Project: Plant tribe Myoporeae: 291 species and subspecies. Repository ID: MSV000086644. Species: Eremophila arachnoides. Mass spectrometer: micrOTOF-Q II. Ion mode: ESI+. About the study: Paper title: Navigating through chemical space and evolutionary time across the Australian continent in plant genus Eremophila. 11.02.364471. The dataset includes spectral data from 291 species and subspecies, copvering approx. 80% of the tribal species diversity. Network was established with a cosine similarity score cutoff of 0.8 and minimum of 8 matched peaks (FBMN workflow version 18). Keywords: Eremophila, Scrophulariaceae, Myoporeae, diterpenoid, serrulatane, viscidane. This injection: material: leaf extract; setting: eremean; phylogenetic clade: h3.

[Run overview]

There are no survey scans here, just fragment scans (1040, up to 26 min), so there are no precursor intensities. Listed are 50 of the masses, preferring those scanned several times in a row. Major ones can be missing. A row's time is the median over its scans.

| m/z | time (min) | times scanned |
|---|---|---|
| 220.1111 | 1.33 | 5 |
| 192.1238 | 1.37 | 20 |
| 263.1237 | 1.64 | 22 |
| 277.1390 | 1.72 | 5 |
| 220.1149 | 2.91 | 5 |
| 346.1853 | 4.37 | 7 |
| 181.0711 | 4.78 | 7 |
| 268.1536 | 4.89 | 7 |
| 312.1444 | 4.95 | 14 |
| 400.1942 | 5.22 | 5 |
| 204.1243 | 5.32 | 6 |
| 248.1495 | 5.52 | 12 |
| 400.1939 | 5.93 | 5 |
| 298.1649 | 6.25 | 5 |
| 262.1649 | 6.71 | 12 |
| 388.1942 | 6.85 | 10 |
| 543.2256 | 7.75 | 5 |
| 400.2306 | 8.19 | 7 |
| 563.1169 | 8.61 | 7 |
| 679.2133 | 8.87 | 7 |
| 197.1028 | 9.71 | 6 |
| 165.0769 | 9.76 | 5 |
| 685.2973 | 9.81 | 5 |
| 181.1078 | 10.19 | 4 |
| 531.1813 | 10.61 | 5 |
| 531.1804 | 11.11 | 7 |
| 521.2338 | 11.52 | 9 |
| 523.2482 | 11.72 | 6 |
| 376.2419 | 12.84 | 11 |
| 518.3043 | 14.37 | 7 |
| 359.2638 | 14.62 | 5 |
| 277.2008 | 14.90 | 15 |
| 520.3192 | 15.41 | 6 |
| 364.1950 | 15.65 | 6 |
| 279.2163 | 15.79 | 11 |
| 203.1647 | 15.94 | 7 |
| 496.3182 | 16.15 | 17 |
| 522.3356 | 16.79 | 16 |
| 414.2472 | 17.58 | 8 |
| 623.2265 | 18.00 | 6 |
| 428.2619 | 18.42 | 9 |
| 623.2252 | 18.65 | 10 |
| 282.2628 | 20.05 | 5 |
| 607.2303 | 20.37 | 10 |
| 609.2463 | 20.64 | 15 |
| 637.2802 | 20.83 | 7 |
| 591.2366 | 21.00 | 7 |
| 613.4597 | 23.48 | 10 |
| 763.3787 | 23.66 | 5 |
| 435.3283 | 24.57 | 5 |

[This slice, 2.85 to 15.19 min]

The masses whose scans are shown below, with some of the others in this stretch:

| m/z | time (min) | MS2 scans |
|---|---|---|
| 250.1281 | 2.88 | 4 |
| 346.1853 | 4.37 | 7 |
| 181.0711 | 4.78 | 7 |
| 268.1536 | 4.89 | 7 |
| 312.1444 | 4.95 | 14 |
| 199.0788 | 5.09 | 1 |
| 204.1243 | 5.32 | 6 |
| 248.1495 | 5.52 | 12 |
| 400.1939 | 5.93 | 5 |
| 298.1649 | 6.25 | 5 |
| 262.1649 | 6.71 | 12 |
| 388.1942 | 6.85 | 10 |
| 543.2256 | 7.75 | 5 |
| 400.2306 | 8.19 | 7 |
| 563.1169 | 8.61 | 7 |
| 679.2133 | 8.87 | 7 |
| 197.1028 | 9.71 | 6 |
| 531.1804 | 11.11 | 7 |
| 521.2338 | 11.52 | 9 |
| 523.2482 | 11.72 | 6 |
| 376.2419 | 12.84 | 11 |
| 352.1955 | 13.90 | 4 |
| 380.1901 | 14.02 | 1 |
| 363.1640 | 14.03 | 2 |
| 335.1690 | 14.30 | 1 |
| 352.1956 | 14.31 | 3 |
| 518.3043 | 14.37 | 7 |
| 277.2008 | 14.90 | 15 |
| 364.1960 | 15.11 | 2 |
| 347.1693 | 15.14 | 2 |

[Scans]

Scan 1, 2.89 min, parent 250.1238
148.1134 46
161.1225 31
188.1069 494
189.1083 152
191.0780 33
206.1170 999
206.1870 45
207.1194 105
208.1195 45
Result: Probably not a sample metabolite as such: calcium adduct ion, CaC13H22O2+. Confidence 0.56.

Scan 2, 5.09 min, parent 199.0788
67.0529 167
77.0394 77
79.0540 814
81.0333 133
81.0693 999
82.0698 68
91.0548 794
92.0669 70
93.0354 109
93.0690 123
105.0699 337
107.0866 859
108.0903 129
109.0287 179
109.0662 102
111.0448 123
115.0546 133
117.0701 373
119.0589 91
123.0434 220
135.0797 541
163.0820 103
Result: Best ion formula, uncertain: C10H15O2S+. Confidence 0.57.
Peaks: 67.0529: C5H7+ | 77.0394: C6H5+ | 79.0540: C6H7+ | 81.0333: C5H5O+ | 81.0693: C6H9+ | 91.0548: C7H7+ | 93.0354: C3H9OS+ | 93.0690: C7H9+ | 105.0699: C8H9+ | 107.0866: C8H11+ | 109.0287: C6H5O2+ | 109.0662: C7H9O+ | 111.0448: C6H7O2+ | 115.0546: C9H7+ | 117.0701: C9H9+ | 123.0434: C7H7O2+ | 135.0797: C9H11O+

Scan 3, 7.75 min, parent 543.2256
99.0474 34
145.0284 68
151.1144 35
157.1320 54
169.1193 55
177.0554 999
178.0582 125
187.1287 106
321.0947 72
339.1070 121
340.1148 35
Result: Best ion formula, uncertain: C28H35N2O9+. Confidence 0.57.
Peaks: 145.0284: C9H5O2+ | 157.1320: C8H17N2O+ | 177.0554: C10H9O3+ | 339.1070: C16H19O8+

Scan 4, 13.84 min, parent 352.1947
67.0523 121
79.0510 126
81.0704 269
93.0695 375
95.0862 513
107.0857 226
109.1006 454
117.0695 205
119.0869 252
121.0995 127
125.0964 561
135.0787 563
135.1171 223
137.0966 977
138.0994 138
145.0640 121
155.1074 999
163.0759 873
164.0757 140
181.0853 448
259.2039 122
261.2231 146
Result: C15H30NO8+; most likely C15H26O8 as [M+NH4]+. No structure assigned. Confidence 0.73.
Peaks: 67.0523: C5H7+ | 81.0704: C6H9+ | 93.0695: C7H9+ | 95.0862: C7H11+ | 107.0857: C8H11+ | 109.1006: C8H13+ | 117.0695: C9H9+ | 119.0869: C9H11+ | 121.0995: C9H13+ | 125.0964: C8H13O+ | 135.0787: C9H11O+ | 135.1171: C10H15+ | 137.0966: C9H13O+ | 145.0640: C10H9O+ | 155.1074: C9H15O2+ | 163.0759: C10H11O2+ | 181.0853: C10H13O3+

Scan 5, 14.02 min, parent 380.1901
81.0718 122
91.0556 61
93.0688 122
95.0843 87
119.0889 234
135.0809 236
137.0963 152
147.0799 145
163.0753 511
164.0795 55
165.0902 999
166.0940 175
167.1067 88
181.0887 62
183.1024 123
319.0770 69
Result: [M+NH4]+ of C16H26O9; a weak lead is CC1=C(COC2OC(CO)C(O)C(O)C2O)C(C(CO)C(=O)O)CC1 or something close to it. Confidence 0.68.
Peaks: 91.0556: C7H7+ | 93.0688: C7H9+ | 95.0843: C7H11+ | 135.0809: C9H11O+ | 137.0963: C9H13O+ | 147.0799: C10H11O+ | 163.0753: C10H11O2+ | 165.0902: C10H13O2+ | 167.1067: C10H15O2+ | 183.1024: C10H15O3+

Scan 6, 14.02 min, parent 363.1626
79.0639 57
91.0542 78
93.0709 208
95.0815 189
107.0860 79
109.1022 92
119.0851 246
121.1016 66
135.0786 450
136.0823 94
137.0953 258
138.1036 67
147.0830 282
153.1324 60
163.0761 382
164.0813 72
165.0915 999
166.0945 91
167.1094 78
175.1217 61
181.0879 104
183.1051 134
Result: Appears at about the same time as scan 5, and the two masses fit one molecule, C16H26O9, as [M+NH4]+ there and [M+H]+ here. So this ion is probably C16H27O9+.
Peaks: 91.0542: C7H7+ | 93.0709: C7H9+ | 107.0860: C8H11+ | 109.1022: C8H13+ | 119.0851: C9H11+ | 121.1016: C9H13+ | 135.0786: C9H11O+ | 137.0953: C9H13O+ | 163.0761: C10H11O2+ | 165.0915: C10H13O2+

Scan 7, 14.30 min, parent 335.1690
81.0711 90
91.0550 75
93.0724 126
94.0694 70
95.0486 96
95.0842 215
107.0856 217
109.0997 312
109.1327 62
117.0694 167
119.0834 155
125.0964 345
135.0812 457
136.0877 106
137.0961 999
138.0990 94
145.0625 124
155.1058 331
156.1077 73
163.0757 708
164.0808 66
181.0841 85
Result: Best ion formula, uncertain: C15H27O8+. Another ion of the same compound would help confirm this. Confidence 0.79.
Peaks: 81.0711: C6H9+ | 91.0550: C7H7+ | 95.0486: C6H7O+ | 95.0842: C7H11+ | 107.0856: C8H11+ | 109.0997: C8H13+ | 117.0694: C9H9+ | 125.0964: C8H13O+ | 135.0812: C9H11O+ | 137.0961: C9H13O+ | 155.1058: C9H15O2+ | 163.0757: C10H11O2+ | 181.0841: C10H13O3+

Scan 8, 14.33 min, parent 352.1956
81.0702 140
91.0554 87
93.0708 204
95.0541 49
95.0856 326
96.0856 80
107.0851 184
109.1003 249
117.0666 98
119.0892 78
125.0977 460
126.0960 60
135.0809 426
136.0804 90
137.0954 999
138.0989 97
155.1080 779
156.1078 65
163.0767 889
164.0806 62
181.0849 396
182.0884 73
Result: C15H30NO8+; most likely C15H26O8 as [M+NH4]+. No structure assigned. Confidence 0.74.
Peaks: 81.0702: C6H9+ | 91.0554: C7H7+ | 93.0708: C7H9+ | 95.0856: C7H11+ | 107.0851: C8H11+ | 109.1003: C8H13+ | 125.0977: C8H13O+ | 135.0809: C9H11O+ | 137.0954: C9H13O+ | 155.1080: C9H15O2+ | 163.0767: C10H11O2+ | 181.0849: C10H13O3+

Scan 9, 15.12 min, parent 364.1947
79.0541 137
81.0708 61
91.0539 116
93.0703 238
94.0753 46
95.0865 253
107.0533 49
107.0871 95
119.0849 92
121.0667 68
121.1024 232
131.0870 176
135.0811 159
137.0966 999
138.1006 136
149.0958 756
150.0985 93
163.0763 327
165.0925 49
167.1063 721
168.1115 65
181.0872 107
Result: C16H30NO8+; most likely C16H26O8 as [M+NH4]+. No structure assigned. Confidence 0.88.
Peaks: 79.0541: C6H7+ | 81.0708: C6H9+ | 91.0539: C7H7+ | 93.0703: C7H9+ | 95.0865: C7H11+ | 107.0871: C8H11+ | 119.0849: C9H11+ | 121.1024: C9H13+ | 131.0870: C10H11+ | 135.0811: C9H11O+ | 137.0966: C9H13O+ | 149.0958: C10H13O+ | 163.0763: C10H11O2+ | 165.0925: C10H13O2+ | 167.1063: C10H15O2+ | 181.0872: C10H13O3+

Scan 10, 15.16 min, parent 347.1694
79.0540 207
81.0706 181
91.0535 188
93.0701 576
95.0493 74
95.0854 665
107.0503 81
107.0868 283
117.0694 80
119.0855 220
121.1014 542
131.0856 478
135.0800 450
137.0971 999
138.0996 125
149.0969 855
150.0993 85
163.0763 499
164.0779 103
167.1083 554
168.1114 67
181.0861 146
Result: Elutes with scan 9, and together they fit one molecule, C16H26O8, as [M+NH4]+ there and [M+H]+ here. So this ion is probably C16H27O8+.
Peaks: 79.0540: C6H7+ | 81.0706: C6H9+ | 91.0535: C7H7+ | 93.0701: C7H9+ | 95.0493: C6H7O+ | 95.0854: C7H11+ | 107.0503: C7H7O+ | 107.0868: C8H11+ | 117.0694: C9H9+ | 119.0855: C9H11+ | 121.1014: C9H13+ | 131.0856: C10H11+ | 135.0800: C9H11O+ | 137.0971: C9H13O+ | 149.0969: C10H13O+ | 163.0763: C10H11O2+ | 167.1083: C10H15O2+ | 181.0861: C10H13O3+

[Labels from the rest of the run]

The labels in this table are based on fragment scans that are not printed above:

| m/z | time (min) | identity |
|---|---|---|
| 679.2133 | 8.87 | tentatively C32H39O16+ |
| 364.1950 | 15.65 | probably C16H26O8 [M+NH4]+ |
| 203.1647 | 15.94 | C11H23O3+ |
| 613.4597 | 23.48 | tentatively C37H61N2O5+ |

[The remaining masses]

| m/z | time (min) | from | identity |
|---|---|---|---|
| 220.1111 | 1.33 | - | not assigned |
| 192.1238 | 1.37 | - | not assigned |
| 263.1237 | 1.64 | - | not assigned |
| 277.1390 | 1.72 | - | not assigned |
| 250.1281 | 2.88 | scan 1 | probably a calcium adduct ion |
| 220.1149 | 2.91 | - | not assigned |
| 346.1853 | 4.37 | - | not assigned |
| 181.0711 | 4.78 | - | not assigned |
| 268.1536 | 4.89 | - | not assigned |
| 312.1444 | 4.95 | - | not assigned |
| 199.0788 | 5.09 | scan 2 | tentatively C10H15O2S+ |
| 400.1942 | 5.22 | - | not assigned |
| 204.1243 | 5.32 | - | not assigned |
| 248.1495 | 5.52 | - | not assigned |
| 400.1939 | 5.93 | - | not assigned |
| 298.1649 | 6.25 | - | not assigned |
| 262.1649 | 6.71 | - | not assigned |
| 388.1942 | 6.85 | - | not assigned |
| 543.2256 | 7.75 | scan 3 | tentatively C28H35N2O9+ |
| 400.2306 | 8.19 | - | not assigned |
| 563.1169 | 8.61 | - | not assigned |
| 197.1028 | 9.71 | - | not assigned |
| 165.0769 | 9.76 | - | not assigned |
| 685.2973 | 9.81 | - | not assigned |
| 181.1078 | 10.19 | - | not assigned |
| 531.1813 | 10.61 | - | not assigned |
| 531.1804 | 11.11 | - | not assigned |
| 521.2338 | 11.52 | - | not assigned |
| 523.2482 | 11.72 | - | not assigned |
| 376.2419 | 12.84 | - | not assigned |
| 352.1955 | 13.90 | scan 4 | probably C15H26O8 [M+NH4]+ |
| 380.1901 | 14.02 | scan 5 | tentatively CC1=C(COC2OC(CO)C(O)C(O)C2O)C(C(CO)C(=O)O)CC1 or an isomer, C16H26O9 [M+NH4]+ |
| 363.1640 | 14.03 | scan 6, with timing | probably [M+H]+ of the molecule that gives 380.1901 (C16H26O9) |
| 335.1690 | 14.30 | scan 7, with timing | probably [M+H]+ of the molecule that gives 352.1956 (C15H26O8) |
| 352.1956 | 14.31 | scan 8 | probably C15H26O8 [M+NH4]+ |
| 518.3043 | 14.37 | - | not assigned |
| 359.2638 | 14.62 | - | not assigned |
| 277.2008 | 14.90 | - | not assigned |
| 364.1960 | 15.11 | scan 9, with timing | probably [M+NH4]+ of the molecule that gives 347.1693 (C16H26O8) |
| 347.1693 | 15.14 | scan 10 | probably C16H26O8 [M+H]+ |
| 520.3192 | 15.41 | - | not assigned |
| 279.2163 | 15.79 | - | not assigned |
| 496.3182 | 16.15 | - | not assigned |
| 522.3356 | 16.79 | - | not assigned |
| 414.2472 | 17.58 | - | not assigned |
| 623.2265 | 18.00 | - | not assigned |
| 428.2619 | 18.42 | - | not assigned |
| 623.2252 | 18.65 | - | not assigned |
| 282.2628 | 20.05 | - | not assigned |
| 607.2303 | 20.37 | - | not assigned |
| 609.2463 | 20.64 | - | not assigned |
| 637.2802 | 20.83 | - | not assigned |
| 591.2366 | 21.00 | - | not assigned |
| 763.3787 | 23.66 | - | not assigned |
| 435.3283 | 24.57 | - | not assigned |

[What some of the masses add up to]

- At 14.02 min, 2 masses probably come from one molecule, tentatively CC1=C(COC2OC(CO)C(O)C(O)C2O)C(C(CO)C(=O)O)CC1 or an isomer (C16H26O9): 380.1901 [M+NH4]+ and 363.1640 [M+H]+.
- At 14.31 min, 2 masses probably come from one molecule, C15H26O8: 352.1956 [M+NH4]+ and 335.1690 [M+H]+.
- At 15.14 min, 2 masses probably come from one molecule, C16H26O8: 347.1693 [M+H]+ and 364.1960 [M+NH4]+.